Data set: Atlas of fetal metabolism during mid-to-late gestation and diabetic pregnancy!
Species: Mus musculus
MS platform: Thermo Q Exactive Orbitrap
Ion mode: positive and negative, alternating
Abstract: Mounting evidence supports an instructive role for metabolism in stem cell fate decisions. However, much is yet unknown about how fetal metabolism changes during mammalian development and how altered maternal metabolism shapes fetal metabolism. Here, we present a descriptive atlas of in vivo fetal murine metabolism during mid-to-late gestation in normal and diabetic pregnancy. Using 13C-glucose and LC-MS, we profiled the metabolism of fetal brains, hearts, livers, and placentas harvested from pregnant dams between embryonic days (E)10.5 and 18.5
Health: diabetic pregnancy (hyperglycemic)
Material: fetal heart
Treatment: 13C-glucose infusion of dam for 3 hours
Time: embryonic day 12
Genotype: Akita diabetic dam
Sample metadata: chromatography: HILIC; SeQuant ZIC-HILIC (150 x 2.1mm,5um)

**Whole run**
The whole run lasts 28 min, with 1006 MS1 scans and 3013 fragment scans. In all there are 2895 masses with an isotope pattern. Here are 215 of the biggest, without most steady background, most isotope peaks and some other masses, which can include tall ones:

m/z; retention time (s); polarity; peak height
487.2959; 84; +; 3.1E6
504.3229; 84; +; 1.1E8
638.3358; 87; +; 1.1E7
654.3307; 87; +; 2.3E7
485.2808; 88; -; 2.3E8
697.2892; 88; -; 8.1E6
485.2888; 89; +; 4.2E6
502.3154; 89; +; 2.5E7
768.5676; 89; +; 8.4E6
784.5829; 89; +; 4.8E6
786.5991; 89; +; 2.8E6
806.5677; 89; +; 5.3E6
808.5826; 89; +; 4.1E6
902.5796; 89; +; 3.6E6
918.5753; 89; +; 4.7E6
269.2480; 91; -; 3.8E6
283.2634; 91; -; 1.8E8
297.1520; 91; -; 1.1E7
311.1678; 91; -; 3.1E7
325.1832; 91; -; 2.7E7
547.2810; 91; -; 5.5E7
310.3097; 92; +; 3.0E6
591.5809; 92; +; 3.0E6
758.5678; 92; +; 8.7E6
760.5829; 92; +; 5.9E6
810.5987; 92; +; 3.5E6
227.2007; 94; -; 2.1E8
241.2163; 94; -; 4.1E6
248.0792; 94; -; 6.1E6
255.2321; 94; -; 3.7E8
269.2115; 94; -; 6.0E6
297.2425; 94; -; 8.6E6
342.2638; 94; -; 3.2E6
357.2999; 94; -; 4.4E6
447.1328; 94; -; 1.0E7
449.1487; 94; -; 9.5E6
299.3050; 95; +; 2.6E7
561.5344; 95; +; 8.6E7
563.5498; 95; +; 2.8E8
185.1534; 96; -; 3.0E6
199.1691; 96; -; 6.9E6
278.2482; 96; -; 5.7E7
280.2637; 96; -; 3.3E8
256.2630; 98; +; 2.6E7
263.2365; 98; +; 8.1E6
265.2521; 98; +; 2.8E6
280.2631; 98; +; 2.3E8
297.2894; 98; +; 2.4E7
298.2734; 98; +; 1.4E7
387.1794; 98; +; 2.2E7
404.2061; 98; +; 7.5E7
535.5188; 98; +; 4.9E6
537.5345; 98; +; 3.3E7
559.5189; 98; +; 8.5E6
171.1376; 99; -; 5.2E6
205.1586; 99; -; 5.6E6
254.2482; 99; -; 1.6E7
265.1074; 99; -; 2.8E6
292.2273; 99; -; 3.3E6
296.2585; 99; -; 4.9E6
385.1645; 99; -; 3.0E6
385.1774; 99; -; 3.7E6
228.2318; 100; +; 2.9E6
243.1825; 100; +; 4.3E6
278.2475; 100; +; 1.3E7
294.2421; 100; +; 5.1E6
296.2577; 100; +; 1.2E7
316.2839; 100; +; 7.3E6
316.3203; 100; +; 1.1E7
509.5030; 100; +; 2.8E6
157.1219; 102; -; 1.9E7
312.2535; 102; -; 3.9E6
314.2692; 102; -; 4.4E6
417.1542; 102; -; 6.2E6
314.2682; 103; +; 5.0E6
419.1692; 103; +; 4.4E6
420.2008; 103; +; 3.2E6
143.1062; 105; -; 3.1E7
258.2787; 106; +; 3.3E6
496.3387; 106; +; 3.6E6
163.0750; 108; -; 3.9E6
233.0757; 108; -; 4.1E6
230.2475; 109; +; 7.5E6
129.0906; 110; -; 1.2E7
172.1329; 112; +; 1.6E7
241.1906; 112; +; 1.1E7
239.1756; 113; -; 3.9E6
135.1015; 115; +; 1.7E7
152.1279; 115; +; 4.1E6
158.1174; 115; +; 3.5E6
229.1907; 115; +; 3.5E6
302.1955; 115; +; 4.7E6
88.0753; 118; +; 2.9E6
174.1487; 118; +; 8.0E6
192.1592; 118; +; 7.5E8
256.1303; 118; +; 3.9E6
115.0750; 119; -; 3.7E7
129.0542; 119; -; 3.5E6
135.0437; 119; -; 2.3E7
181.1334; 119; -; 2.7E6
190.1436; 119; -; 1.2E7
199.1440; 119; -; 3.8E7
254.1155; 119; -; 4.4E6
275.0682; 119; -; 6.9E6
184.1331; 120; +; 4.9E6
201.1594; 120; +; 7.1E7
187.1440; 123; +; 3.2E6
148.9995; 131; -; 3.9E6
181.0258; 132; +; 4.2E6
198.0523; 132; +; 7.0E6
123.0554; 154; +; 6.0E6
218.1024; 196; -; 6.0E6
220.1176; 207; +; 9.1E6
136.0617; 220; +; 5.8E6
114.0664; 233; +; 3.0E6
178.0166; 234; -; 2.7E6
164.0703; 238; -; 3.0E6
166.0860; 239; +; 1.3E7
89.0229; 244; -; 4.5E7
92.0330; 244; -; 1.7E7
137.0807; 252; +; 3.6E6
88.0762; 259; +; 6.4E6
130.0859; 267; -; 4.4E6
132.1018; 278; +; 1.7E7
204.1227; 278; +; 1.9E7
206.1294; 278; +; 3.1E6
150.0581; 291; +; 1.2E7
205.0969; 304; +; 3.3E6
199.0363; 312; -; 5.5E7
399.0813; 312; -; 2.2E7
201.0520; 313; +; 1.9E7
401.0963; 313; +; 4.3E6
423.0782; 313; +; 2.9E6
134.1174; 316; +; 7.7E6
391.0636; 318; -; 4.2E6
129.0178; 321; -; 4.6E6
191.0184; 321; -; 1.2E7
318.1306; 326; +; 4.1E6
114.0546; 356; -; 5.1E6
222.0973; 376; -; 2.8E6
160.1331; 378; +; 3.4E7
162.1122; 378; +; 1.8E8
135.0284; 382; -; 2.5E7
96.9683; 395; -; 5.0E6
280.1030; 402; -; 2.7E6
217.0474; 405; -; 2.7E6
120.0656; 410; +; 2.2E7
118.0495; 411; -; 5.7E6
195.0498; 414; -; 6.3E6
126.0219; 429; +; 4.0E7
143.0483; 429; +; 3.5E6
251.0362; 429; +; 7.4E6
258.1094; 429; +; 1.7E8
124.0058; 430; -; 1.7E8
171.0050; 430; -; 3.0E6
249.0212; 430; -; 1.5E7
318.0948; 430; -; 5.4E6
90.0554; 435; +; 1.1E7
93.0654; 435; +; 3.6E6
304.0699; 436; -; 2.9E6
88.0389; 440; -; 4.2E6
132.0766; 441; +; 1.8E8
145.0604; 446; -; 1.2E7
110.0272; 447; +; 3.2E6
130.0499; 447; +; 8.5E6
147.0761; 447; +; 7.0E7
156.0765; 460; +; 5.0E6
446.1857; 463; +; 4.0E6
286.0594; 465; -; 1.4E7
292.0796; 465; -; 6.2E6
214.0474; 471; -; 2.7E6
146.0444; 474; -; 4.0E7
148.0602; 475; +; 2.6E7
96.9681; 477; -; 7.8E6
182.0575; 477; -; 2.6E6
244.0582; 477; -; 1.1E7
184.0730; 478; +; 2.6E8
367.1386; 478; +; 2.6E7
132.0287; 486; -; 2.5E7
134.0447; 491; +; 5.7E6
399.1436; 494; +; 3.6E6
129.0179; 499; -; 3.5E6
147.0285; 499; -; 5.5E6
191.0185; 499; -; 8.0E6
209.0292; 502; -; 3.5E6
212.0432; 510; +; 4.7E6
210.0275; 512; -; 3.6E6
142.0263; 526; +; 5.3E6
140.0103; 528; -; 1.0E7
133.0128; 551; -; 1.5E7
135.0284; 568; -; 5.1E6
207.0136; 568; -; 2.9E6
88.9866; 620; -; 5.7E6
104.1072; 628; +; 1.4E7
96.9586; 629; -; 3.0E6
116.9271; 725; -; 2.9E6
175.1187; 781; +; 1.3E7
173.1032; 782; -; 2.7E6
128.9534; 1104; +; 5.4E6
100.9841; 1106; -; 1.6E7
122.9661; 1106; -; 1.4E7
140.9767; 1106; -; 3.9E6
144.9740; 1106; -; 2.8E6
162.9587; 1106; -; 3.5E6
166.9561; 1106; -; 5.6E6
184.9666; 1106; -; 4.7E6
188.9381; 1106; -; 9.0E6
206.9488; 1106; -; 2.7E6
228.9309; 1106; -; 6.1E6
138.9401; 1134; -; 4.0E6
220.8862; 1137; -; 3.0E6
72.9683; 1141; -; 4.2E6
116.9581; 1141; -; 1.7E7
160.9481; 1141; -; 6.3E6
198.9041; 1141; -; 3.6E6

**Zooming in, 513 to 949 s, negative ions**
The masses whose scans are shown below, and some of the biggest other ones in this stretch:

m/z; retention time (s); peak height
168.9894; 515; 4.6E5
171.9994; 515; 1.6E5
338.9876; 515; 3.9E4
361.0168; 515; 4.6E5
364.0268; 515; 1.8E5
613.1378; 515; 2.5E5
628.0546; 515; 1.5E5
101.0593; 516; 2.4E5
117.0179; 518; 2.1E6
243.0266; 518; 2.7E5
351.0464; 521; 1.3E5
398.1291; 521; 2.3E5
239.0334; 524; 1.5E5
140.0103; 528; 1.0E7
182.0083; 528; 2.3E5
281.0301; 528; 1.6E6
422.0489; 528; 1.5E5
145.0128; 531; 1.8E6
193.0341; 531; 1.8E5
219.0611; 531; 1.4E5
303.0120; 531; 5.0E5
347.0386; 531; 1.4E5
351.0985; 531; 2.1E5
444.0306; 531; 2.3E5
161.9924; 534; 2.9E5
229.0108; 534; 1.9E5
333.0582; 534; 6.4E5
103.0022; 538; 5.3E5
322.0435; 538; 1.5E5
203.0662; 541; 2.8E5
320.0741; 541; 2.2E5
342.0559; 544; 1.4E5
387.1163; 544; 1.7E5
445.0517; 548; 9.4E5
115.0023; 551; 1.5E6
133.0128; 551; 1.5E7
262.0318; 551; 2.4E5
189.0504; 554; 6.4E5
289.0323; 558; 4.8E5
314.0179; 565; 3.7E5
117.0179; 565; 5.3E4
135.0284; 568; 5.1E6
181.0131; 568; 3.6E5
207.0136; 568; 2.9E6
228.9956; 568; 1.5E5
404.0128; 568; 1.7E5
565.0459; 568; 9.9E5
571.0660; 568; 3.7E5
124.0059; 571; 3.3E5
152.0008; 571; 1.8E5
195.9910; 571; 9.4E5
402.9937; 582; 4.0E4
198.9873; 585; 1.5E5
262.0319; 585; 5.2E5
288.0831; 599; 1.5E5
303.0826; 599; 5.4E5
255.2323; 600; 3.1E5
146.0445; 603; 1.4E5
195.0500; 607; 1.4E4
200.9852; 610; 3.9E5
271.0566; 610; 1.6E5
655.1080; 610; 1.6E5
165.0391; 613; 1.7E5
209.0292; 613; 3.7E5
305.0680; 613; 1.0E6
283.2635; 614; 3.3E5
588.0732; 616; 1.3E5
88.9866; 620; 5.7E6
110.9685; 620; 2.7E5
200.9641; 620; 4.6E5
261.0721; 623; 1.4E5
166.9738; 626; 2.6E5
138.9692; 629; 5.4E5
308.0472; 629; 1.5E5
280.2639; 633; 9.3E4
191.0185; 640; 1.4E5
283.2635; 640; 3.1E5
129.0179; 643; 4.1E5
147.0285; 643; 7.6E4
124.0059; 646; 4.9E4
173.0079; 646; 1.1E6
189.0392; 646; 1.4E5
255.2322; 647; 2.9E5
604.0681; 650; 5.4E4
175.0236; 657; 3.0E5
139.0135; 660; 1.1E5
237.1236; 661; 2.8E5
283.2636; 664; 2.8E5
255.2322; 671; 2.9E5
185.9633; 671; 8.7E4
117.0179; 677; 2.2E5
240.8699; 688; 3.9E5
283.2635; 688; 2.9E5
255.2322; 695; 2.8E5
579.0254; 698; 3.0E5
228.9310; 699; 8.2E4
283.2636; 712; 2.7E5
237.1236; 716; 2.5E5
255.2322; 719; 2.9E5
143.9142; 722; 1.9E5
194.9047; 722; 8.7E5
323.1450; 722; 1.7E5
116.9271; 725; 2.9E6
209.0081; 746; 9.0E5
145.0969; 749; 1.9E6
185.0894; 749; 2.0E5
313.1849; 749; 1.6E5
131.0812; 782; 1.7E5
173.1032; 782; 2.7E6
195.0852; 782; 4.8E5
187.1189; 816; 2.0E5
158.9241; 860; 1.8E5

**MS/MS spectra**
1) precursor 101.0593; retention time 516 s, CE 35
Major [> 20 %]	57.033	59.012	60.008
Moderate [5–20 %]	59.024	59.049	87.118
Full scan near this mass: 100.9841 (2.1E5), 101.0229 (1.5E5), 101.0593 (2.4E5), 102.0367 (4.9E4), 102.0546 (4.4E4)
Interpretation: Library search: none. No confident formula. Precursor loses C3H6 to 59.012. The spectrum may be mixed.

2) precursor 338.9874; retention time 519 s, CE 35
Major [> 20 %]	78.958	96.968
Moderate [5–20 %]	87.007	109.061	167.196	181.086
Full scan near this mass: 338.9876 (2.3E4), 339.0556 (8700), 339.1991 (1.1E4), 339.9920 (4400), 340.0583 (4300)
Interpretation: Likely formula C6H14O12P2 ([M-H]-, ion C6H13O12P2-).

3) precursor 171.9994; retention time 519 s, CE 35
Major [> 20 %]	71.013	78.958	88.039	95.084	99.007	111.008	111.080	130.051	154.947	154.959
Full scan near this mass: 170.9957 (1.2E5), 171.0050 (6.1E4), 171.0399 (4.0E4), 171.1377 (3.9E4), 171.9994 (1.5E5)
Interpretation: Best ion formula, uncertain: C4H2N3O5-. Some main peaks are unassigned, so the spectrum may be mixed.

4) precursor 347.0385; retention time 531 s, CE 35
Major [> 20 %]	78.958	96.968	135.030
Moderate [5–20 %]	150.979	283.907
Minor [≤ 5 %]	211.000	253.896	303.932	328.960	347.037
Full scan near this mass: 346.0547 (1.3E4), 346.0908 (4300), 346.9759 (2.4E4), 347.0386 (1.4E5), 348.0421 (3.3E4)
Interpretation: Best ion formula, uncertain: C10H12N4O8P-. This scan alone may not settle the call. Some main peaks are unassigned, so the spectrum may be mixed.

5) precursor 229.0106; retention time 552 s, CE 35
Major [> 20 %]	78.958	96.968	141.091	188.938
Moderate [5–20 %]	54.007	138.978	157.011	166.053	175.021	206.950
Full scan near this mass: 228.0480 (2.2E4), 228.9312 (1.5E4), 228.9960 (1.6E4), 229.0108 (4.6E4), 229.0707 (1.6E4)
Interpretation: Composition C5H10O8P-; not identified further. This scan alone may not settle the call. Some main peaks are unassigned, so the spectrum may be mixed. The spectrum may be mixed.

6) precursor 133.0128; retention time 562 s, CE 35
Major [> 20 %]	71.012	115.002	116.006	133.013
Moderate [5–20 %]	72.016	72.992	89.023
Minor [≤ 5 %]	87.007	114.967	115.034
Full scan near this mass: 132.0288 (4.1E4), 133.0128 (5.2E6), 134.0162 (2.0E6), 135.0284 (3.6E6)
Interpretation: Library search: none. No confident formula. Precursor loses H2O to 115.002, C2H4O2 to 72.992.

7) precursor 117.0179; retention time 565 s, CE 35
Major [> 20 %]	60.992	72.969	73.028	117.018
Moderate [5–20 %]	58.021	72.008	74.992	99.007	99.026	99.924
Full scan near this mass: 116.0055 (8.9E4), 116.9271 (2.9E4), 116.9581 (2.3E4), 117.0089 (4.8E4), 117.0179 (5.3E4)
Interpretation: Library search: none. No confident formula. Precursor loses CO2 to 73.028. The spectrum may be mixed.

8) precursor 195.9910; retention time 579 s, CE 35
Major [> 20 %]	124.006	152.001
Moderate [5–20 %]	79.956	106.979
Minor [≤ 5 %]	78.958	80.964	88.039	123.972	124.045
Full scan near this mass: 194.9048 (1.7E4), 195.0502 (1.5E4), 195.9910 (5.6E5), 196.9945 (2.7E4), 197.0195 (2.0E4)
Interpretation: Likely formula C4H7NO6S ([M-H]-, ion C4H6NO6S-).

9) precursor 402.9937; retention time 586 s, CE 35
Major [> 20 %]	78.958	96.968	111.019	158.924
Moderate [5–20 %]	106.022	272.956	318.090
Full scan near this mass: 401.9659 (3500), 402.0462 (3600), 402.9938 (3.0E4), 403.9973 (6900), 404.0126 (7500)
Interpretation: Composition C9H13N2O12P2-; not identified further.

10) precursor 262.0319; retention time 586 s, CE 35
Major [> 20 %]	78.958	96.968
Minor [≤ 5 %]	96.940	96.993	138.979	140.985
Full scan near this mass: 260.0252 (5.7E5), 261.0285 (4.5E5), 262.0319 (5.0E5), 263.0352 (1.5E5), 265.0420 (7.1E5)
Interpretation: Likely inorganic or metal-containing ion. Confidence 0.80.

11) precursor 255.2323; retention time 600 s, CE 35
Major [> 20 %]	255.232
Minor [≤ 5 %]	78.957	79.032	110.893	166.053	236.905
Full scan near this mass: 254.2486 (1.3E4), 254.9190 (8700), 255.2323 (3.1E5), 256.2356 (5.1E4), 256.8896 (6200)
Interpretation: Best ion formula, uncertain: C16H31O2-.

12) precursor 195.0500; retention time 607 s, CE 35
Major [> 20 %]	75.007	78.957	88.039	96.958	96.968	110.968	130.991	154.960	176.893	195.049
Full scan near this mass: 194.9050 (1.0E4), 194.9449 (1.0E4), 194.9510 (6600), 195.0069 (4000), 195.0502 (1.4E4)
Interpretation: Best ion formula, uncertain: C6H11O7-. This spectrum alone may not be enough to confirm it. Some main peaks are unassigned, so the spectrum may be mixed. The spectrum may be mixed.

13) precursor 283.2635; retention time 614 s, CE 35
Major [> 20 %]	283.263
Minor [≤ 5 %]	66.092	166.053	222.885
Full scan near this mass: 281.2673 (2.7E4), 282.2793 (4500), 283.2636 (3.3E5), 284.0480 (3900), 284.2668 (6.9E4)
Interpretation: Composition C18H35O2-; not identified further.

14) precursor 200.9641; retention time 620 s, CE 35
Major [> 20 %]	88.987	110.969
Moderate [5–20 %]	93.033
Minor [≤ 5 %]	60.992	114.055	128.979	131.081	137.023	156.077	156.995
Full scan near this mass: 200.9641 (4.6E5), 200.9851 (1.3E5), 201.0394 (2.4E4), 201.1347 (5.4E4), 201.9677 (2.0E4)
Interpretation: Likely inorganic or metal-containing ion. Confidence 0.80.

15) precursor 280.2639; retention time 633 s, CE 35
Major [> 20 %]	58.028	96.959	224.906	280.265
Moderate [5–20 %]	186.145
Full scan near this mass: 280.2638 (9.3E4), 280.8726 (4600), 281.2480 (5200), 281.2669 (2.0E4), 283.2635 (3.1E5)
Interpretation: Best ion formula, uncertain: C18H34NO-.

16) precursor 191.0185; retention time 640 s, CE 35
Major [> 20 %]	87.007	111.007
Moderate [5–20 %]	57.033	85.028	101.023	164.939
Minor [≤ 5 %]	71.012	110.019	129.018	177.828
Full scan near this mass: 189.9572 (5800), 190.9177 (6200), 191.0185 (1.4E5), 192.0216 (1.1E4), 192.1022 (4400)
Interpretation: Likely formula C6H8O7 ([M-H]-, ion C6H7O7-).

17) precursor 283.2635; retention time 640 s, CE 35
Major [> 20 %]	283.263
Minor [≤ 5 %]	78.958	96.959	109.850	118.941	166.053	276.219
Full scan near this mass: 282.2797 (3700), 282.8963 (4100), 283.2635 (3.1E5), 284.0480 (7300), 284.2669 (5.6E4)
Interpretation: Best ion formula, uncertain: C18H35O2-.

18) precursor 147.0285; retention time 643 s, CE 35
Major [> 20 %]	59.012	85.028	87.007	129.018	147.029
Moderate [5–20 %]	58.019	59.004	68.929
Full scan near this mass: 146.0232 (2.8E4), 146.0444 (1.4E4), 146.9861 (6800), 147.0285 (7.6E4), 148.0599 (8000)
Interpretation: Composition C5H7O5-; not identified further.

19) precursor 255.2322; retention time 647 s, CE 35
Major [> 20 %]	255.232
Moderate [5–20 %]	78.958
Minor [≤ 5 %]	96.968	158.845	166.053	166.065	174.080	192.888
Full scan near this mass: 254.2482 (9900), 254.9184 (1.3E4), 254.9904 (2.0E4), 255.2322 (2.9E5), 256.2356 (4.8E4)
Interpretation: Best ion formula, uncertain: C16H31O2-. This scan alone may not settle the call.

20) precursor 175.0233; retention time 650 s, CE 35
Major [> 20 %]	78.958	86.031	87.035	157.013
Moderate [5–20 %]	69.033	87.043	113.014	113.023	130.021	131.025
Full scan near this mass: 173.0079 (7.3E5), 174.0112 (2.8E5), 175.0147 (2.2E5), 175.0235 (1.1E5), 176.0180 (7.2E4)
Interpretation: Best ion formula, uncertain: C6H7O6-. Another ion of the same compound would help confirm this. Some main peaks are unassigned, so the spectrum may be mixed. The spectrum may be mixed.

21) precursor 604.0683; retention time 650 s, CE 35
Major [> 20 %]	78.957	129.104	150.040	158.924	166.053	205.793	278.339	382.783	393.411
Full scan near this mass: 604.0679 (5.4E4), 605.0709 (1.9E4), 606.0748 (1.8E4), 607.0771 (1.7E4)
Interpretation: Fragments: 150.040 C4H8NO5-, 129.104 C6H13N2O-. Composition C16H24N5O16P2-; not identified further. Some main peaks are unassigned, so the spectrum may be mixed.

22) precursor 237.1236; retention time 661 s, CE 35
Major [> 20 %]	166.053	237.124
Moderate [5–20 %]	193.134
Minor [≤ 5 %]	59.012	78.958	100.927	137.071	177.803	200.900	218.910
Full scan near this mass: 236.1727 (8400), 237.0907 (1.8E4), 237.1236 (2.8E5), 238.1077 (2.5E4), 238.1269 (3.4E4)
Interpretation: Best ion formula, uncertain: C12H17N2O3-. This scan alone may not settle the call.

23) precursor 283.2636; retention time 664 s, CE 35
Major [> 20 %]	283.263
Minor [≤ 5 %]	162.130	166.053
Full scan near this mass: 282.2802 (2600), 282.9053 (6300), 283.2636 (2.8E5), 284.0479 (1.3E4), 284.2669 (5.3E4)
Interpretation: Composition C18H35O2-; not identified further. This scan alone may not settle the call.

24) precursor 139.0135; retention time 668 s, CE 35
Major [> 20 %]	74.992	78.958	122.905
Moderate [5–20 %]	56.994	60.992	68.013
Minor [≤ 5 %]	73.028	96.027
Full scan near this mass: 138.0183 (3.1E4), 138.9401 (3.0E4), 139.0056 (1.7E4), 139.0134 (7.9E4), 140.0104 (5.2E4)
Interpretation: Likely inorganic or metal-containing ion. This scan alone may not settle the call. Confidence 0.77.

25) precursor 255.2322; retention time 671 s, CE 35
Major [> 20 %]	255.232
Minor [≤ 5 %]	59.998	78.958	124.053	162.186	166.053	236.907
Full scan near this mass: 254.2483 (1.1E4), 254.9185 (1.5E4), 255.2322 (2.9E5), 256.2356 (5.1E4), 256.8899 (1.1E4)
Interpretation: Likely formula C16H32O2 ([M-H]-, ion C16H31O2-).

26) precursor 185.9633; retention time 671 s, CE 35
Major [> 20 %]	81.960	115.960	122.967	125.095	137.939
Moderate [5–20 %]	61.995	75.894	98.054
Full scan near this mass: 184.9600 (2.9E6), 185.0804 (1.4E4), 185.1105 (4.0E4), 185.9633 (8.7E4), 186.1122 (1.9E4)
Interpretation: Likely inorganic or metal-containing ion. This scan alone may not settle the call. Confidence 0.78.

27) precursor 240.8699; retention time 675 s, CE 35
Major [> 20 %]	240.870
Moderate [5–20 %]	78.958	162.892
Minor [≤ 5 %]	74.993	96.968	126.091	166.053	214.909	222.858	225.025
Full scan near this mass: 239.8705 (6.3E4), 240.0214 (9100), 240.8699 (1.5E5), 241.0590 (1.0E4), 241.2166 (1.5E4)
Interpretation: Likely inorganic or metal-containing ion. Confidence 0.80.

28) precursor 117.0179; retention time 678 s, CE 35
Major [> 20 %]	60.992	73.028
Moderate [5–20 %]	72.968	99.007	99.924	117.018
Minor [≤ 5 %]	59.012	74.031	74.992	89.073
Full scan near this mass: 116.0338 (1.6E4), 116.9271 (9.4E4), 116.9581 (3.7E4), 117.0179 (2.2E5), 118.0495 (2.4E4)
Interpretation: Likely inorganic or metal-containing ion. This scan alone may not settle the call. Confidence 0.78.

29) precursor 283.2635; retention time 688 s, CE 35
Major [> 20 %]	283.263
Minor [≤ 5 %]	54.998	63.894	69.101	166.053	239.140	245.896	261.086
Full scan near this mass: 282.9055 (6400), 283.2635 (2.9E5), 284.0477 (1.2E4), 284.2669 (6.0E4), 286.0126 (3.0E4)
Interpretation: Best ion formula, uncertain: C18H35O2-.

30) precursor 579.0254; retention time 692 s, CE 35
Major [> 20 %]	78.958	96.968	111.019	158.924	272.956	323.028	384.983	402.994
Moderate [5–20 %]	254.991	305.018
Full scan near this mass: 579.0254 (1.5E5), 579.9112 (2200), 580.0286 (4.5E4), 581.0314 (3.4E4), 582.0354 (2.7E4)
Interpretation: Likely Uridine 5'-diphosphoglucuronic acid, O=C(O)C1OC(OP(=O)(O)OP(=O)(O)OCC2OC(n3ccc(=O)[nH]c3=O)C(O)C2O)C(O)C(O)C1O or a close isomer (C15H22N2O18P2, [M-H]-). Confidence 0.88. Class: Pyrimidine nucleotides.

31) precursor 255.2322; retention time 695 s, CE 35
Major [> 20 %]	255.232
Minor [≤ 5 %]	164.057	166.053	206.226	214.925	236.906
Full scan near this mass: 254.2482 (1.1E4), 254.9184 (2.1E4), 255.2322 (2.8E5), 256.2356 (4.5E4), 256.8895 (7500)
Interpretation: Best ion formula, uncertain: C16H31O2-.

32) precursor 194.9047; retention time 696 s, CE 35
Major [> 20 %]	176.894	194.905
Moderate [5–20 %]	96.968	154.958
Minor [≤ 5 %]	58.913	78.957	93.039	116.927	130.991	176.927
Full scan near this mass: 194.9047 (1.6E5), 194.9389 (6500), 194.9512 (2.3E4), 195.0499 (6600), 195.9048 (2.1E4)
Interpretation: Likely inorganic or metal-containing ion. Confidence 0.80.

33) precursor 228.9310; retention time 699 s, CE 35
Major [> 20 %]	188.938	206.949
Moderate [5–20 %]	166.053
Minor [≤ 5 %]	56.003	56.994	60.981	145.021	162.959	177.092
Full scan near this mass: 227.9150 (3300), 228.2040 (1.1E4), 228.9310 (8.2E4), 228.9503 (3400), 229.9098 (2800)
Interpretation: Likely inorganic or metal-containing ion. Confidence 0.80.

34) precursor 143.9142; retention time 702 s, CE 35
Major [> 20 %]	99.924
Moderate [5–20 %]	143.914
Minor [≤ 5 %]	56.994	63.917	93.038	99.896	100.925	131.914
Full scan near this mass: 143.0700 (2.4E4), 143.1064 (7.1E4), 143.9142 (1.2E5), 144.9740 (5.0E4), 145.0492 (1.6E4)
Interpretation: Likely inorganic or metal-containing ion. Confidence 0.80.

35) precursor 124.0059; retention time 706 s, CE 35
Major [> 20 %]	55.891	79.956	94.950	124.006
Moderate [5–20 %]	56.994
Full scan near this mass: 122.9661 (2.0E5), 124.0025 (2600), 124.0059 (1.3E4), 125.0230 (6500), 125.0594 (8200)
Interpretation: Likely inorganic or metal-containing ion. Confidence 0.65. The spectrum may be mixed.

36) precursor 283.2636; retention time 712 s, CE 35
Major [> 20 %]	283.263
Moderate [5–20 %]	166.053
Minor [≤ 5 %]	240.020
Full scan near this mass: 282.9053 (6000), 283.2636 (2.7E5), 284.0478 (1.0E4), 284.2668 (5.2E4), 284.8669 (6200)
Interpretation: Composition C18H35O2-; not identified further. This scan alone may not settle the call.

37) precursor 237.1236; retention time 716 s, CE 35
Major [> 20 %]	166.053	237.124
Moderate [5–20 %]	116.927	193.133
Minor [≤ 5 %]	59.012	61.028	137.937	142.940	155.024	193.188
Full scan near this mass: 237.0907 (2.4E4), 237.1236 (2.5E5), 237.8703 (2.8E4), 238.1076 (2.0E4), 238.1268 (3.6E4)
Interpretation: Best ion formula, uncertain: C12H17N2O3-. This scan alone may not settle the call.

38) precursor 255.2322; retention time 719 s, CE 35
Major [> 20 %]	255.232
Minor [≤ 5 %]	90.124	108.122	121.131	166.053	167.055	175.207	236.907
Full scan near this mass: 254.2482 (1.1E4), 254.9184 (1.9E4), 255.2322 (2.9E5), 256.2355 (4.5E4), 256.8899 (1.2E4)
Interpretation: Best ion formula, uncertain: C16H31O2-.

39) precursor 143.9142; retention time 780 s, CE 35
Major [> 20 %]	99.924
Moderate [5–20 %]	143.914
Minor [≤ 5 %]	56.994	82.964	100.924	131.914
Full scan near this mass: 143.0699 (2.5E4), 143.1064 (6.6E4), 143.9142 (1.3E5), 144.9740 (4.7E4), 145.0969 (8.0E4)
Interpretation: Likely inorganic or metal-containing ion. Confidence 0.80.

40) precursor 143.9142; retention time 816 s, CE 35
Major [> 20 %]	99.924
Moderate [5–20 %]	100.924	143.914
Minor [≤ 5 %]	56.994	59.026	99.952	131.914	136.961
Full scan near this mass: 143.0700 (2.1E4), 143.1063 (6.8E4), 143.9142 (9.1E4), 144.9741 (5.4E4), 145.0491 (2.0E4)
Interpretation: Likely inorganic or metal-containing ion. Confidence 0.80.

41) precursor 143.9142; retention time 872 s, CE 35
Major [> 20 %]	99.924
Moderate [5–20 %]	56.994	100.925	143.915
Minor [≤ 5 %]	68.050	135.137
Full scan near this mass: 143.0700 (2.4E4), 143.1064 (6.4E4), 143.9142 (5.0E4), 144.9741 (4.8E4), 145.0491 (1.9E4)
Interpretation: Likely inorganic or metal-containing ion. Confidence 0.80.

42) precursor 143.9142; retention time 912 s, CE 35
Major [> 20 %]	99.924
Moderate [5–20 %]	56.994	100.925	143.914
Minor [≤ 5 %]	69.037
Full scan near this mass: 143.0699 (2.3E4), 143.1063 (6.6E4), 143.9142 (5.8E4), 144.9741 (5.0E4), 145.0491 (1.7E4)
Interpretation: Likely inorganic or metal-containing ion. Confidence 0.80.

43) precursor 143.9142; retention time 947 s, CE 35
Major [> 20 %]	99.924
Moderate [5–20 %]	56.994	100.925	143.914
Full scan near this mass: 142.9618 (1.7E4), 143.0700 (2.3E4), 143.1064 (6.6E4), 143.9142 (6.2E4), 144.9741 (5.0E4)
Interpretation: Likely inorganic or metal-containing ion. Confidence 0.80.

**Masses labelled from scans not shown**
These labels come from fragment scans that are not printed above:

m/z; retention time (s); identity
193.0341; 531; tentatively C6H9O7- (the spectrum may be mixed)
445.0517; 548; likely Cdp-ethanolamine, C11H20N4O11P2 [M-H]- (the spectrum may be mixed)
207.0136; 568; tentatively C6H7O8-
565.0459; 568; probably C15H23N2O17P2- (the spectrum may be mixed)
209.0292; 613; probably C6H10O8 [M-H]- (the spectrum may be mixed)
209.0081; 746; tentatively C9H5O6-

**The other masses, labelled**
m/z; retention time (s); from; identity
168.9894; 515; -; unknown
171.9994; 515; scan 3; tentatively C4H2N3O5- (the spectrum may be mixed)
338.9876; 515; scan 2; probably C6H14O12P2 [M-H]-
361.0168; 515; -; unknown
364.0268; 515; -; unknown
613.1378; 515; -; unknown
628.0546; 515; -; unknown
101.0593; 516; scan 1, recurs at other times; unknown (perhaps background, or a peak's tail)
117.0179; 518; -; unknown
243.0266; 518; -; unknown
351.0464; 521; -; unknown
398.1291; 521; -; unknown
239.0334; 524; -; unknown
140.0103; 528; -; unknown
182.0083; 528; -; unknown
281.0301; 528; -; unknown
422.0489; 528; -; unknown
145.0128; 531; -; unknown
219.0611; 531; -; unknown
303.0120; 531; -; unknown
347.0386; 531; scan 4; tentatively C10H12N4O8P- (the spectrum may be mixed)
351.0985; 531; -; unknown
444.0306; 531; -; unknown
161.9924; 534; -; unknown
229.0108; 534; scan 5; probably C5H10O8P- (the spectrum may be mixed)
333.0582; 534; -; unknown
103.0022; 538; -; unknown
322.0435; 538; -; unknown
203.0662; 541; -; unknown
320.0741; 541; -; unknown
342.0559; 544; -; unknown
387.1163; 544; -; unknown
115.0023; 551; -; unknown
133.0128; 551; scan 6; unknown
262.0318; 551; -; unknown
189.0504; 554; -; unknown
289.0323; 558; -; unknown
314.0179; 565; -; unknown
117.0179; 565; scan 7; unknown
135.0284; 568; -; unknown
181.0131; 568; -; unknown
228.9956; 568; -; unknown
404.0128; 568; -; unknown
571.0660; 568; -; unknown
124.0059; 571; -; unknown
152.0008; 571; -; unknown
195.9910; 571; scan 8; probably C4H7NO6S [M-H]-
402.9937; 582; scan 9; probably C9H13N2O12P2-
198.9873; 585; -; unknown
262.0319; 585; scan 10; probably an inorganic or metal-containing ion
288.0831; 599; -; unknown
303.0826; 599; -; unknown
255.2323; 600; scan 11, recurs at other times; tentatively C16H31O2- (perhaps background, or a peak's tail)
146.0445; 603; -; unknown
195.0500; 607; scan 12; tentatively C6H11O7- (the spectrum may be mixed)
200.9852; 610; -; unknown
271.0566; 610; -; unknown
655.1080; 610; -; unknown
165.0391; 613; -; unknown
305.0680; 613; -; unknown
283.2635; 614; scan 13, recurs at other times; probably C18H35O2- (perhaps background, or a peak's tail)
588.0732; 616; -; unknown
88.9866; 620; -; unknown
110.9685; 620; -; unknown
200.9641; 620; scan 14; probably an inorganic or metal-containing ion
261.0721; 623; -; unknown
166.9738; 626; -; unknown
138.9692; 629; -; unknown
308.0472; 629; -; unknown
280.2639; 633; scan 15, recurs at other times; tentatively C18H34NO- (perhaps background, or a peak's tail)
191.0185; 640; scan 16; probably C6H8O7 [M-H]-
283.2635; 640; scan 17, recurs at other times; tentatively C18H35O2- (perhaps background, or a peak's tail)
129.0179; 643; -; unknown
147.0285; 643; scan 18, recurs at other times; probably C5H7O5- (perhaps background, or a peak's tail)
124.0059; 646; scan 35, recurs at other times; probably an inorganic or metal-containing ion (perhaps background, or a peak's tail)
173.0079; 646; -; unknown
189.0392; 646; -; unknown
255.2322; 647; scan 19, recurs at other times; tentatively C16H31O2- (perhaps background, or a peak's tail)
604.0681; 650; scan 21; probably C16H24N5O16P2- (the spectrum may be mixed)
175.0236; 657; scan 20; tentatively C6H7O6- (the spectrum may be mixed)
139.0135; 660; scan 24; probably an inorganic or metal-containing ion
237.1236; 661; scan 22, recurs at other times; tentatively C12H17N2O3- (perhaps background, or a peak's tail)
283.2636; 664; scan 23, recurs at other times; probably C18H35O2- (perhaps background, or a peak's tail)
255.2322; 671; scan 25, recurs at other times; probably C16H32O2 [M-H]- (perhaps background, or a peak's tail)
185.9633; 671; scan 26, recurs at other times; probably an inorganic or metal-containing ion (perhaps background, or a peak's tail)
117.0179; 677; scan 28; probably an inorganic or metal-containing ion
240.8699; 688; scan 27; probably an inorganic or metal-containing ion
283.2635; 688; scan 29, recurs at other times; tentatively C18H35O2- (perhaps background, or a peak's tail)
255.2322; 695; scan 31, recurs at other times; tentatively C16H31O2- (perhaps background, or a peak's tail)
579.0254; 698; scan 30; likely Uridine 5'-diphosphoglucuronic acid or an isomer, C15H22N2O18P2 [M-H]-
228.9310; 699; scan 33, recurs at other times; probably an inorganic or metal-containing ion (perhaps background, or a peak's tail)
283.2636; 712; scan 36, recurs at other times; probably C18H35O2- (perhaps background, or a peak's tail)
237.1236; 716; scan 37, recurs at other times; tentatively C12H17N2O3- (perhaps background, or a peak's tail)
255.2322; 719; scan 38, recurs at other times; tentatively C16H31O2- (perhaps background, or a peak's tail)
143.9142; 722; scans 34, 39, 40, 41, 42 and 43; probably an inorganic or metal-containing ion
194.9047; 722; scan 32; probably an inorganic or metal-containing ion
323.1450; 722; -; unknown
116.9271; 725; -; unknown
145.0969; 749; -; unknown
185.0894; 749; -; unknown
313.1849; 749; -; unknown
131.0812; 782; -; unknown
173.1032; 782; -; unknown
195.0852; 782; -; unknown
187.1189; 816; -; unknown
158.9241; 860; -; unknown